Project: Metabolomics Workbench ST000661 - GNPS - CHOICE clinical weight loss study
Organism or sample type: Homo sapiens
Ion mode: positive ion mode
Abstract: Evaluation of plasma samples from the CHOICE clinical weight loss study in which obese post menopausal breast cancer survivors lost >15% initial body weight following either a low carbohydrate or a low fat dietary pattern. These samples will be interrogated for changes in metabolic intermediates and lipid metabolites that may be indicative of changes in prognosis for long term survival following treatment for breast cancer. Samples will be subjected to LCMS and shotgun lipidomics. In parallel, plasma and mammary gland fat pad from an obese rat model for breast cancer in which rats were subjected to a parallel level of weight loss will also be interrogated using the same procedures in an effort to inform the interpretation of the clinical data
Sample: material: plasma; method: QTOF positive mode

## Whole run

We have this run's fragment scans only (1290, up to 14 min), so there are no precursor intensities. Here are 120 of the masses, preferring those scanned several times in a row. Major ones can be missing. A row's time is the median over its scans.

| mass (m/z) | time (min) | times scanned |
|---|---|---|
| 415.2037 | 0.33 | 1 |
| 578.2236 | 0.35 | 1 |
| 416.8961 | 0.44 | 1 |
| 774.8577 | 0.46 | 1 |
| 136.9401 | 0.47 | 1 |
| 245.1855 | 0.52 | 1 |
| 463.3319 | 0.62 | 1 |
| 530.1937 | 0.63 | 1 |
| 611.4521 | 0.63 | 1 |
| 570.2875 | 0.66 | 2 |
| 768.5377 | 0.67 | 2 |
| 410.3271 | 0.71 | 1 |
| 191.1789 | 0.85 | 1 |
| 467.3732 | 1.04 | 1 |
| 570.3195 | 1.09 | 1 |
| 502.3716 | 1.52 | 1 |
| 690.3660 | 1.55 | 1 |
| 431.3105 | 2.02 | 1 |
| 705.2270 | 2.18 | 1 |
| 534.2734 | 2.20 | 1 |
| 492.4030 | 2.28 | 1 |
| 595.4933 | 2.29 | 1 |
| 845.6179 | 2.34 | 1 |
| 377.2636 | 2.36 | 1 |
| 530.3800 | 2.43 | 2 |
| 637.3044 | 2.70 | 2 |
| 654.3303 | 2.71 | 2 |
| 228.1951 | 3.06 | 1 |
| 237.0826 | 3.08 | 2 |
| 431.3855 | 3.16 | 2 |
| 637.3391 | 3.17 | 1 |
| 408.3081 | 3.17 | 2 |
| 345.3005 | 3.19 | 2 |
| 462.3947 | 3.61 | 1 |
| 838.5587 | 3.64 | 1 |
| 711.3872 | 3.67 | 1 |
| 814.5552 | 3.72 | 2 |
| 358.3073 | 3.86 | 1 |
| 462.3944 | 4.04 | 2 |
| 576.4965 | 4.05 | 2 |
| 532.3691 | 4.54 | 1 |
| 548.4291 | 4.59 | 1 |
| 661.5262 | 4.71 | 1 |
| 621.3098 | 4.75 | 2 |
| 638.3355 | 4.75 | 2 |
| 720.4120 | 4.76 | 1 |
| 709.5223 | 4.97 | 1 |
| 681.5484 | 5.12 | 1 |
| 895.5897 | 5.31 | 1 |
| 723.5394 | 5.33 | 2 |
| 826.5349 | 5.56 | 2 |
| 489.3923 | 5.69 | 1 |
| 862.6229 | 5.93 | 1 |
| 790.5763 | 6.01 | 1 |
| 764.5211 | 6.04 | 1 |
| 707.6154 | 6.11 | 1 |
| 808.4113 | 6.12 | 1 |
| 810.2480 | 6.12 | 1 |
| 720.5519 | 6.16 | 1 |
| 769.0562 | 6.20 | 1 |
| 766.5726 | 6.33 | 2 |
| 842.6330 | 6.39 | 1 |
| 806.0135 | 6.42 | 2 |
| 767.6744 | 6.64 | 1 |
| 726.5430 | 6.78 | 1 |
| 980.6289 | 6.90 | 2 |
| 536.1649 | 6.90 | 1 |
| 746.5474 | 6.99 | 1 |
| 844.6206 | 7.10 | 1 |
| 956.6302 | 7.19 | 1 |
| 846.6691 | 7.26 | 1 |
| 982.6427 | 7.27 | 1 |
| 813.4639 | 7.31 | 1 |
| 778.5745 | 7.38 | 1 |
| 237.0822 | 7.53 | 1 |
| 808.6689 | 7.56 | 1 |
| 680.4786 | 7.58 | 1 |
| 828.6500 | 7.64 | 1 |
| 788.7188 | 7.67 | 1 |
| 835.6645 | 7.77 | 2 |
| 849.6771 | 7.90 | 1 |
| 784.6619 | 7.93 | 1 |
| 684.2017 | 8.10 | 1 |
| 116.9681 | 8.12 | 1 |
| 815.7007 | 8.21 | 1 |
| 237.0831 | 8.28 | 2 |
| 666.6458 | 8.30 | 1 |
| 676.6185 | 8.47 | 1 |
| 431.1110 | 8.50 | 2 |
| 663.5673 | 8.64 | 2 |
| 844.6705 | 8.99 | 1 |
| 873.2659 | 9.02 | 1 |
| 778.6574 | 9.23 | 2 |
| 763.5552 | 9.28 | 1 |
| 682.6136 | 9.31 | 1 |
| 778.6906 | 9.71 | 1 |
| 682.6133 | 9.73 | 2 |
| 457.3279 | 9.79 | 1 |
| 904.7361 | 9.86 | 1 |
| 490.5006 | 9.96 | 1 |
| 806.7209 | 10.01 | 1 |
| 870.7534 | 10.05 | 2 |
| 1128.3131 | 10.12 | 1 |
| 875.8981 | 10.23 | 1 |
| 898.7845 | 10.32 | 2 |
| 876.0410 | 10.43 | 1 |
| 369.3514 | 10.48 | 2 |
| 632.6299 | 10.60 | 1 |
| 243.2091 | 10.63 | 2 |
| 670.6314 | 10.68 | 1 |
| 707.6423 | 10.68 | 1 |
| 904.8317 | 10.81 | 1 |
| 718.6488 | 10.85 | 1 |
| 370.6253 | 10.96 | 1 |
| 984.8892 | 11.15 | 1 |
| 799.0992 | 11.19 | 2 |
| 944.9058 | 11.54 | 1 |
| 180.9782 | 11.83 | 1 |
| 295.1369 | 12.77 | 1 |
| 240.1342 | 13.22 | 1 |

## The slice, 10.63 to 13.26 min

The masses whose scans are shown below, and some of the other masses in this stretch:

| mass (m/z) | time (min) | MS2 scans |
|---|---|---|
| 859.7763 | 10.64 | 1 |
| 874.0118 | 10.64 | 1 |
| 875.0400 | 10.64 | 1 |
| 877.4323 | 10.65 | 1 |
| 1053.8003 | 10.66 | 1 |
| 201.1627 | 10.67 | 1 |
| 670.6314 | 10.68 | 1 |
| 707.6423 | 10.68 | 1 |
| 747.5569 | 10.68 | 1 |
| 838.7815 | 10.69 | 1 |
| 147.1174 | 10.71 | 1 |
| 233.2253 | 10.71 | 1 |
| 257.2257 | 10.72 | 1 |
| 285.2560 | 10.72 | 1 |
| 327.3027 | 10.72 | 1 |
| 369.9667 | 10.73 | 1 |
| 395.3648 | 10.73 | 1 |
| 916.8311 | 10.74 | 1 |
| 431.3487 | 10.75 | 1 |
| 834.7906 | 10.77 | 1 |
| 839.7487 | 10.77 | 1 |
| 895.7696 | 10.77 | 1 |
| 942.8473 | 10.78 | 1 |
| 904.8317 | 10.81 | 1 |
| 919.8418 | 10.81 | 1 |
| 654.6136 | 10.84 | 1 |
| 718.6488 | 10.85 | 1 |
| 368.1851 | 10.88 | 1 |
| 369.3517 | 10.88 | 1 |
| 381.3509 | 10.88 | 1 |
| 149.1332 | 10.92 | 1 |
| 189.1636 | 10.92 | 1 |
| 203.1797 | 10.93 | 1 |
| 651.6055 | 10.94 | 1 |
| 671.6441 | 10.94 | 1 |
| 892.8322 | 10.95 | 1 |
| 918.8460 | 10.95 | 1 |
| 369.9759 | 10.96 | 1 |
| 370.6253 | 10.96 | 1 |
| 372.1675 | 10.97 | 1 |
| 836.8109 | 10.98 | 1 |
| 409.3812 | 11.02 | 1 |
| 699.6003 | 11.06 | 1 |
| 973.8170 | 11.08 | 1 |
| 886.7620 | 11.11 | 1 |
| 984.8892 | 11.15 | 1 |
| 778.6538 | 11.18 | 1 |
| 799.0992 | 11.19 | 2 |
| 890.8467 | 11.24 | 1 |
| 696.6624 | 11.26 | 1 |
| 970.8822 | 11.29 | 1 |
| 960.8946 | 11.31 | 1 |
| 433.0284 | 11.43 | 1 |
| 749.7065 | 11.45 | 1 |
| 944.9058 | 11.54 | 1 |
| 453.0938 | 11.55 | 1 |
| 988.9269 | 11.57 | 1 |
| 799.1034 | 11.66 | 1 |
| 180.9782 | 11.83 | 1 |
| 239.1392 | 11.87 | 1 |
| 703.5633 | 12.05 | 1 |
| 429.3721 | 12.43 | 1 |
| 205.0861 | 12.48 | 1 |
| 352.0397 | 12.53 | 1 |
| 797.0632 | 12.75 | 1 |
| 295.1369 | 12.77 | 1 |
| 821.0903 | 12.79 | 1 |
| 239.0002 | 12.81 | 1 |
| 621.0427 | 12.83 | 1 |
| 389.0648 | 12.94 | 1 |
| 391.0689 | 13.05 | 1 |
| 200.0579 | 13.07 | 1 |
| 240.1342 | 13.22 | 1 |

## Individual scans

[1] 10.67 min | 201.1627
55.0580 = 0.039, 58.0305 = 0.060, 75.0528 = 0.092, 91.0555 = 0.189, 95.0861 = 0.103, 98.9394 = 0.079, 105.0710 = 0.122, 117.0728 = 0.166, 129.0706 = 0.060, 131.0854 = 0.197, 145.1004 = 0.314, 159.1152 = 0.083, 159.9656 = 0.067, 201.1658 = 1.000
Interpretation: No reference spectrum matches. No confident formula. Losses from the precursor: C3H6 to 159.1152, C4H8 to 145.1004. Low-mass fragments fit 145.1004 C11H13+, 131.0854 C10H11+, 129.0706 C10H9+, 95.0861 C7H11+.

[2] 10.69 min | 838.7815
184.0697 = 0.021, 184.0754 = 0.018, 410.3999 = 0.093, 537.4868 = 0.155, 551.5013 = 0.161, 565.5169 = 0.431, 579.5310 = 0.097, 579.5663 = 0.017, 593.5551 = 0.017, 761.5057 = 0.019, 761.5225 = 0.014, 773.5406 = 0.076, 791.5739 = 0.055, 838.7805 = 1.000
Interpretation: Ion formula C52H104NO6+; adduct and structure open. Estimated probability 1.00. Likely class: Glycerolipids.
Peak assignments: 410.3999: C26H52NO2+ | 537.4868: C34H65O4+ | 551.5013: C35H67O4+ | 565.5169: C36H69O4+ | 838.7805: C52H104NO6+ precursor

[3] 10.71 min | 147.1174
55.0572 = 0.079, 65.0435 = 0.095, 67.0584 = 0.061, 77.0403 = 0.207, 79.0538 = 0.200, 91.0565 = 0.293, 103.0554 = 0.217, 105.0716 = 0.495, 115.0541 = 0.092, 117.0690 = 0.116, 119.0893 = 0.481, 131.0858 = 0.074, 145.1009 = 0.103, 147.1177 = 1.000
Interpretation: Ion formula C11H15+; adduct and structure open. This scan alone may not settle the call.

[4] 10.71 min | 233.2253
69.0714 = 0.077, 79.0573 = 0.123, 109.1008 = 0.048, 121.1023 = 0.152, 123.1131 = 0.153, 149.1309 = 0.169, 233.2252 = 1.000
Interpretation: Tentative composition C17H29+.

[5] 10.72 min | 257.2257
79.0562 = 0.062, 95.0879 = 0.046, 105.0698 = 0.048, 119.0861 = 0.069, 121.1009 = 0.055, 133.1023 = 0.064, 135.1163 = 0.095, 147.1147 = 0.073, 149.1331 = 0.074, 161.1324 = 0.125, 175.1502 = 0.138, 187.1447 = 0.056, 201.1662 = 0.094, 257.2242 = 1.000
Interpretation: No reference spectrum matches. No confident formula. Low-mass fragments fit 161.1324 C12H17+, 149.1331 C11H17+, 135.1163 C10H15+, 121.1009 C9H13+, 119.0861 C9H11+, 105.0698 C8H9+.

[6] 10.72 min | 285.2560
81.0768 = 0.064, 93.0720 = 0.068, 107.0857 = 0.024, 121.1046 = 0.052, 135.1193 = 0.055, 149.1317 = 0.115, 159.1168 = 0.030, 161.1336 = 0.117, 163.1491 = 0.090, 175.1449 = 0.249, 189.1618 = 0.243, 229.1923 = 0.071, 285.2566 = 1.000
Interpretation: Tentative composition C21H33+. This scan alone may not settle the call.

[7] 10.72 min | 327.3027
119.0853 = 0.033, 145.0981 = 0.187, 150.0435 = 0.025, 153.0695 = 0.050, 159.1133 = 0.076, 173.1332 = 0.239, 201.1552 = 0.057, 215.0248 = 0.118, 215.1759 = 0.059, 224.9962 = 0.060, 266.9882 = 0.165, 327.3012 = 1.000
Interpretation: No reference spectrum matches. No confident formula. Low-mass fragments fit 119.0853 C9H11+.

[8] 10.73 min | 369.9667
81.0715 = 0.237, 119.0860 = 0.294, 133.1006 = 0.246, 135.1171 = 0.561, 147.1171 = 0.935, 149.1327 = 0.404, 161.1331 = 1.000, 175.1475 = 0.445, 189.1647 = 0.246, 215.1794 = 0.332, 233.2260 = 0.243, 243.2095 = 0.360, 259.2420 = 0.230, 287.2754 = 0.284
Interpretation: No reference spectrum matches. No confident formula. Low-mass fragments fit 161.1331 C12H17+, 149.1327 C11H17+, 147.1171 C11H15+, 135.1171 C10H15+, 133.1006 C10H13+, 119.0860 C9H11+.

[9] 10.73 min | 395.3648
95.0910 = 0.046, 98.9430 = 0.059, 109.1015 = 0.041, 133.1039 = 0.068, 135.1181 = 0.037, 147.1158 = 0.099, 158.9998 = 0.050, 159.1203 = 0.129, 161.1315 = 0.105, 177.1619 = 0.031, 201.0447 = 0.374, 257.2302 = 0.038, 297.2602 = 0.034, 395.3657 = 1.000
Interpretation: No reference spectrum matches. No confident formula. Low-mass fragments fit 109.1015 C8H13+.

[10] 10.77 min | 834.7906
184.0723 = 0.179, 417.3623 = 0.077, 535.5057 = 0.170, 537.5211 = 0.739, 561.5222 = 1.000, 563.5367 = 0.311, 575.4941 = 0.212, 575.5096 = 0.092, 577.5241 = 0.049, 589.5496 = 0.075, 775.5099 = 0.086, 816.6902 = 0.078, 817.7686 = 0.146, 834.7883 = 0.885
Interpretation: C53H104NO5+; most likely C53H100O5 as [M+NH4]+. No structure assigned. Estimated probability 0.98. Likely class: Glycerolipids.
Peak assignments: 535.5057: C35H67O3+ | 537.5211: C35H69O3+ | 561.5222: C37H69O3+ | 563.5367: C37H71O3+ | 817.7686: C53H101O5+ (NH3 lost) | 834.7883: C53H104NO5+ precursor

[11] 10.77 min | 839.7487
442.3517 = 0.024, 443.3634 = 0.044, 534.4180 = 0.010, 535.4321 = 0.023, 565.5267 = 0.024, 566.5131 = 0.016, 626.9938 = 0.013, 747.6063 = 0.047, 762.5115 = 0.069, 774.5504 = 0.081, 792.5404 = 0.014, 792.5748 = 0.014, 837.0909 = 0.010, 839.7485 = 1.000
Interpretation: Appears at about the same time as scan 10, and together they fit one molecule, C53H100O5, as [M+NH4]+ there and [M+Na]+ here. So this ion is probably C53H100NaO5+.

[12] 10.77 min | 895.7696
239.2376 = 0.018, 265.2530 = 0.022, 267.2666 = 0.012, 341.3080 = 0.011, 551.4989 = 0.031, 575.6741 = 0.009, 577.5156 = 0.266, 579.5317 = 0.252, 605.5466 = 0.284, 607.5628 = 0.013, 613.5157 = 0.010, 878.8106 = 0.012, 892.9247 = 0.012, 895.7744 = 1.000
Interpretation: C56H104NaO6+; most likely C56H104O6 as [M+Na]+. No structure assigned. Estimated probability 0.93. Likely class: Glycerolipids.
Peak assignments: 239.2376: C16H31O+ | 265.2530: C18H33O+ | 551.4989: C33H68NaO4+ | 577.5156: C35H70NaO4+ | 605.5466: C37H74NaO4+ | 895.7744: C56H104NaO6+ precursor

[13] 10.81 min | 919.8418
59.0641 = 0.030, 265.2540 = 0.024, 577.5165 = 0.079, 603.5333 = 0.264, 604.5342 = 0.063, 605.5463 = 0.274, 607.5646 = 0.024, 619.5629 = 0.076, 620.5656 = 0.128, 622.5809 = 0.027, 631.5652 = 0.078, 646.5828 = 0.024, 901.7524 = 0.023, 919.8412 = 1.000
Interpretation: Ion formula C57H111N2O6+; adduct and structure open. Another ion of the same compound would help confirm this. Estimated probability 0.94.
Peak assignments: 265.2540: C18H33O+ | 605.5463: C34H73N2O6+ | 607.5646: C39H75O4+ | 919.8412: C57H111N2O6+ precursor

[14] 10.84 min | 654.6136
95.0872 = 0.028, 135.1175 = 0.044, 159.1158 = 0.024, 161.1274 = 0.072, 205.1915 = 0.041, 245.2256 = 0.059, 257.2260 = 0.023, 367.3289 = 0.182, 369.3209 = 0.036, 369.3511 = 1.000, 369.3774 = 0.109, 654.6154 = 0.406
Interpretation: Likely the lipid CE 17:1 (C44H76O2, [M+NH4]+). This scan alone may not settle the call. Estimated probability 0.81.
Peak assignments: 135.1175: C10H15+ | 245.2256: C18H29+ | 369.3511: C27H45+ | 654.6154: C44H80NO2+ precursor

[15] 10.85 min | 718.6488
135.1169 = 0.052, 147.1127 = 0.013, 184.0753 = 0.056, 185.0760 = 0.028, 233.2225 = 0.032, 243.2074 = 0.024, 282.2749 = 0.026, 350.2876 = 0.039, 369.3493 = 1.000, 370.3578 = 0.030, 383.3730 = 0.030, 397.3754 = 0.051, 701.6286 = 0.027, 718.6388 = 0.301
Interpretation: Level 3: CE 22:4 | C49H80O2 | [M+NH4]+. Double-bond position and branching are not determined.
Peak assignments: 135.1169: C10H15+

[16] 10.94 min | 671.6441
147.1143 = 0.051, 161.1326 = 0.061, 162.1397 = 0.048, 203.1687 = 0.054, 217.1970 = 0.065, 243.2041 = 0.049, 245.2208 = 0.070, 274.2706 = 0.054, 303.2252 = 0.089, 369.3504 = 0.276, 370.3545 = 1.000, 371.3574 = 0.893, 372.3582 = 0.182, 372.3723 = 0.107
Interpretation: Tentative composition C44H83N2O2+. Another ion of the same compound would help confirm this. Estimated probability 0.54.
Peak assignments: 161.1326: C12H17+ | 369.3504: C27H45+

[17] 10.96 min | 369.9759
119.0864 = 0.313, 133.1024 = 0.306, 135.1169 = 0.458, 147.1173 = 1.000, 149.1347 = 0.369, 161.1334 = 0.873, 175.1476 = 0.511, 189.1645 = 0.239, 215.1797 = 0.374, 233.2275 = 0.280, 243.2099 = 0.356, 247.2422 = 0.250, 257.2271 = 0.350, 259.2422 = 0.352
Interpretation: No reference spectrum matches. No confident formula. Low-mass fragments fit 147.1173 C11H15+, 135.1169 C10H15+.

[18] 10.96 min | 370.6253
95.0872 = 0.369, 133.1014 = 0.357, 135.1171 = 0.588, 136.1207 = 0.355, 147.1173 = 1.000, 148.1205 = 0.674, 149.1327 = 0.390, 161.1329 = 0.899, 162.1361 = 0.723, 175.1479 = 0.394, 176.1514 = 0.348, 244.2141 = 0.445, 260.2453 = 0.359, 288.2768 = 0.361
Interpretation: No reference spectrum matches. No confident formula. Low-mass fragments fit 161.1329 C12H17+, 149.1327 C11H17+, 147.1173 C11H15+, 135.1171 C10H15+, 133.1014 C10H13+.

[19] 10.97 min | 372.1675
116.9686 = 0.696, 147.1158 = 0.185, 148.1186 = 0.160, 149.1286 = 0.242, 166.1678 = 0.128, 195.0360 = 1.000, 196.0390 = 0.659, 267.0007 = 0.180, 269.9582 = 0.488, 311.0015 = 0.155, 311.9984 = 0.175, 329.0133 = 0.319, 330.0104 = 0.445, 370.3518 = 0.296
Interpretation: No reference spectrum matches. No confident formula. Low-mass fragments fit 149.1286 C6H17N2O2+.

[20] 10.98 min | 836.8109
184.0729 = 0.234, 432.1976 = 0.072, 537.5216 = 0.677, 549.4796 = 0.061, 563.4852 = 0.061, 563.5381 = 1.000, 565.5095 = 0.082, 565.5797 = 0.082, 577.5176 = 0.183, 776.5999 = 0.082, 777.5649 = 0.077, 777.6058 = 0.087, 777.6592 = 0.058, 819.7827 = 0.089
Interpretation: Tentative composition C53H106NO5+.
Peak assignments: 537.5216: C35H69O3+ | 563.5381: C37H71O3+ | 819.7827: C53H103O5+ (NH3 lost)

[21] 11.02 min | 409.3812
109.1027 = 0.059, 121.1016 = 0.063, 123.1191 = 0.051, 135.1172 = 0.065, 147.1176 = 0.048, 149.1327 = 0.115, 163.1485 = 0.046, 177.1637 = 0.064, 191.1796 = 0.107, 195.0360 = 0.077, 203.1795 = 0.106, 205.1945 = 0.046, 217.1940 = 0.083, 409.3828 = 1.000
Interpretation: Ion formula C30H49+; adduct and structure open. Estimated probability 1.00.
Peak assignments: 121.1016: C9H13+ | 135.1172: C10H15+ | 147.1176: C11H15+ | 149.1327: C11H17+ | 163.1485: C12H19+ | 177.1637: C13H21+ | 191.1796: C14H23+ | 203.1795: C15H23+ | 205.1945: C15H25+ | 217.1940: C16H25+ | 409.3828: C30H49+ precursor

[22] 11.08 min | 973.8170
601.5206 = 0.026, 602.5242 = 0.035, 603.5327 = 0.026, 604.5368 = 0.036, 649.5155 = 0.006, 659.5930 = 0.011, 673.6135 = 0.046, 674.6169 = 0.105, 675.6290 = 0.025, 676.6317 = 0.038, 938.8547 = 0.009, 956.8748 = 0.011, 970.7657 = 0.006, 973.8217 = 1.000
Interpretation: Tentative composition C62H110NaO6+.
Peak assignments: 601.5206: C39H69O4+ | 659.5930: C41H80NaO4+ | 973.8217: C62H110NaO6+ precursor

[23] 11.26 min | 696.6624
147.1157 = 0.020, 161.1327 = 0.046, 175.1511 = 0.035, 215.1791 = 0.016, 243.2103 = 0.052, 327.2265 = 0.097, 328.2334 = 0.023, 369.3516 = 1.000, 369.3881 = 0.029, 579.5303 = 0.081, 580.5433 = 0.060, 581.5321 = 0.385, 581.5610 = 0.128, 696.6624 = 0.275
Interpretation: Lipid: CE 20:1 (C47H82O2, [M+NH4]+).
Peak assignments: 161.1327: C12H17+ | 243.2103: C18H27+ | 369.3516: C27H45+ | 580.5433: C40H70NO+ | 581.5321: C40H69O2+ | 696.6624: C47H86NO2+ precursor

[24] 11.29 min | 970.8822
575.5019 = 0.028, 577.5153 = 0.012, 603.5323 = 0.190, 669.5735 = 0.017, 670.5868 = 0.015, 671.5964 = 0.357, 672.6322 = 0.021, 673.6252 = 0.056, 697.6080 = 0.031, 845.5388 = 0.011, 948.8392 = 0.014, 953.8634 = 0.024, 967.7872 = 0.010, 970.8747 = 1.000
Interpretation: Tentative composition C63H117O6+.

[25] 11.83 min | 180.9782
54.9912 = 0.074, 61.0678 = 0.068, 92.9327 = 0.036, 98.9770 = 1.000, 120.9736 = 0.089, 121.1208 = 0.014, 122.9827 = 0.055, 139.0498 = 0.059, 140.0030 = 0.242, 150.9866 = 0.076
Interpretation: Reads as inorganic or metal-containing ion. Estimated probability 0.80.

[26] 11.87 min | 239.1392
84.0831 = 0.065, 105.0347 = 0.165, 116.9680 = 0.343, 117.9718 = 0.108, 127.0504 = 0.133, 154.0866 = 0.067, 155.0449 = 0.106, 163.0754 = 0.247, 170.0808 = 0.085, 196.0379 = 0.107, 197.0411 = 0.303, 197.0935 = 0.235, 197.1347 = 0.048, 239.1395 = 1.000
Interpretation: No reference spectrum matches. No confident formula. Losses from the precursor: C3H6 to 197.0935. Low-mass fragments fit 155.0449 C6H7N2O3+, 154.0866 C8H12NO2+, 127.0504 C5H7N2O2+.

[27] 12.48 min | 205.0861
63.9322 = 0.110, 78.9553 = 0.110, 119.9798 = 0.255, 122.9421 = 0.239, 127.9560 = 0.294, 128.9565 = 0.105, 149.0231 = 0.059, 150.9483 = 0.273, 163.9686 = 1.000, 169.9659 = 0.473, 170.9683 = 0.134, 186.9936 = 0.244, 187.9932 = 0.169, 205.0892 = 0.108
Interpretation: Reads as inorganic or metal-containing ion. Estimated probability 0.80.

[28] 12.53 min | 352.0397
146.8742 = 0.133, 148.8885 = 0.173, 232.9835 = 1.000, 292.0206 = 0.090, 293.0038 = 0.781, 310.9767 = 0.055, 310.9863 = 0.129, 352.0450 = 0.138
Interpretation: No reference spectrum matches. Formula candidates: C16H15ClNO4S+, score 0.15.

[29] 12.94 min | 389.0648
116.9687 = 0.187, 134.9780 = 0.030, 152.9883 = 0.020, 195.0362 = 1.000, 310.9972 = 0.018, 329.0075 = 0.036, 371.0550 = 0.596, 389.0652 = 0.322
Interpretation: The ion at 195.0362 would be the monomer if this is a proton-bound dimer. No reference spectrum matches. Formula candidates: C14H17N2O9S+, score 0.58. If right, neutral C14H16N2O9S, [M+H]+. Losses from the precursor: H2O to 371.0550.

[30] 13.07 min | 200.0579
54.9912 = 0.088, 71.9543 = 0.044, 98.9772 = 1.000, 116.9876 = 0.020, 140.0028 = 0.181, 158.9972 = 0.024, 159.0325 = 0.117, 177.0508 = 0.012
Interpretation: Likely calcium adduct ion: CaC7H14NO3+. Estimated probability 0.58.

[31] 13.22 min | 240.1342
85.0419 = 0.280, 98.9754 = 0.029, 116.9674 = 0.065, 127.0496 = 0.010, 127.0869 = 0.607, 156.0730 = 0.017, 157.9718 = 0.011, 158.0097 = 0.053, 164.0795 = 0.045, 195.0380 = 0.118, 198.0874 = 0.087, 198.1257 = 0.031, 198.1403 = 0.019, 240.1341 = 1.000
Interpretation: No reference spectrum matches. No confident formula. Losses from the precursor: C3H6 to 198.0874. Low-mass fragments fit 127.0869 C6H11N2O+.

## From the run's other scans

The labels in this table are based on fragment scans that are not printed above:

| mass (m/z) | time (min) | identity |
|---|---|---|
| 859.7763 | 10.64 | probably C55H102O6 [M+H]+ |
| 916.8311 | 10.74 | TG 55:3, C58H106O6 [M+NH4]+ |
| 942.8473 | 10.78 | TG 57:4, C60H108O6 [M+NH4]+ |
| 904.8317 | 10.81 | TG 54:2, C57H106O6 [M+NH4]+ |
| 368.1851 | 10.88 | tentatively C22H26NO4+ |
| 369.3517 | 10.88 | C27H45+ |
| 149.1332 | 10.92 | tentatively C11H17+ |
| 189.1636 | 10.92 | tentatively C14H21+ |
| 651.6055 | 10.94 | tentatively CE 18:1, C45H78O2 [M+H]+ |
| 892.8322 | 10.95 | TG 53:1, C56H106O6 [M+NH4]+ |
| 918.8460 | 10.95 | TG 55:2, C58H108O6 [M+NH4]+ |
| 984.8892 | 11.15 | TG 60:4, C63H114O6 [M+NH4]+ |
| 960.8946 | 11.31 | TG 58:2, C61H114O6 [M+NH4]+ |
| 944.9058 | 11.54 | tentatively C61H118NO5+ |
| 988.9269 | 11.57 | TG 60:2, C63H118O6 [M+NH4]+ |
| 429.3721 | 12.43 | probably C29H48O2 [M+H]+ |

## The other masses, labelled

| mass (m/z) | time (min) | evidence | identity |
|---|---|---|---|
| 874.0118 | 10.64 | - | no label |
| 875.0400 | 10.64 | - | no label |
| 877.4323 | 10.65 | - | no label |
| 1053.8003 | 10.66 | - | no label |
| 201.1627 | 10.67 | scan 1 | no label |
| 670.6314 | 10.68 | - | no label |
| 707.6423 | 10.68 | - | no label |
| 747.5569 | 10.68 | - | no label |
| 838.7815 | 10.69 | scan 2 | C52H104NO6+ |
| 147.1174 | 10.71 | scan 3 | probably C11H15+ |
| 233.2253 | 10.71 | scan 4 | tentatively C17H29+ |
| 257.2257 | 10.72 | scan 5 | no label |
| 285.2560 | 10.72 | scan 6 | tentatively C21H33+ |
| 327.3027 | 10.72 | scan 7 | no label |
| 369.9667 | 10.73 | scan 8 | no label |
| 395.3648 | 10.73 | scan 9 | no label |
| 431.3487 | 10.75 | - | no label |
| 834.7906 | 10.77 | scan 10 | probably C53H100O5 [M+NH4]+ |
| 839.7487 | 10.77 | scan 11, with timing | probably [M+Na]+ of the molecule that gives 834.7906 (C53H100O5) |
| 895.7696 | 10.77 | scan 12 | probably C56H104O6 [M+Na]+ |
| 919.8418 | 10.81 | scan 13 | probably C57H111N2O6+ |
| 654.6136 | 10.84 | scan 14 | likely CE 17:1, C44H76O2 [M+NH4]+ |
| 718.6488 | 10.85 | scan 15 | CE 22:4, C49H80O2 [M+NH4]+ |
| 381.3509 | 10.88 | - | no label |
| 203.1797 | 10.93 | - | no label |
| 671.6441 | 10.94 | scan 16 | tentatively C44H83N2O2+ |
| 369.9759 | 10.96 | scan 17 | no label |
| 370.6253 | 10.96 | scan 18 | no label |
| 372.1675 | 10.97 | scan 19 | no label |
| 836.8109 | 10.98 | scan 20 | tentatively C53H106NO5+ |
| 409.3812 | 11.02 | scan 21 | C30H49+ |
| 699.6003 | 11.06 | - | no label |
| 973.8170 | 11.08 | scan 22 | tentatively C62H110NaO6+ |
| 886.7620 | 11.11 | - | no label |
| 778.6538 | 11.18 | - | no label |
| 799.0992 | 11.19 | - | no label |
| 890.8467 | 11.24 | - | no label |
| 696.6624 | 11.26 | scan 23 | CE 20:1, C47H82O2 [M+NH4]+ |
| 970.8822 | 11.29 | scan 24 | perhaps an isotope peak of C63H117O6+ |
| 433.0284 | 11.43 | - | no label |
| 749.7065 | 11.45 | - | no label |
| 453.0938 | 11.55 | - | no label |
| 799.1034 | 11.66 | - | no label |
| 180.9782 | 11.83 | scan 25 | probably an inorganic or metal-containing ion |
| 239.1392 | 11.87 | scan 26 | no label |
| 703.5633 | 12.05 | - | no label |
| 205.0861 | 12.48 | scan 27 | probably an inorganic or metal-containing ion |
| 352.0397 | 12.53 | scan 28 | no label |
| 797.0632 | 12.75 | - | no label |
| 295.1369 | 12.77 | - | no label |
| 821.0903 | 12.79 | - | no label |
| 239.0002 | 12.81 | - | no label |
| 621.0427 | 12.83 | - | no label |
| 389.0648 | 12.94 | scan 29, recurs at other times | no label (perhaps background, or a peak's tail) |
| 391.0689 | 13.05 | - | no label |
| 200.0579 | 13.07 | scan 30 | probably a calcium adduct ion |
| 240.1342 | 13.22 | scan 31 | no label |

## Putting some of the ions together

- At 10.77 min, 2 masses probably come from one molecule, C53H100O5: 834.7906 [M+NH4]+ and 839.7487 [M+Na]+.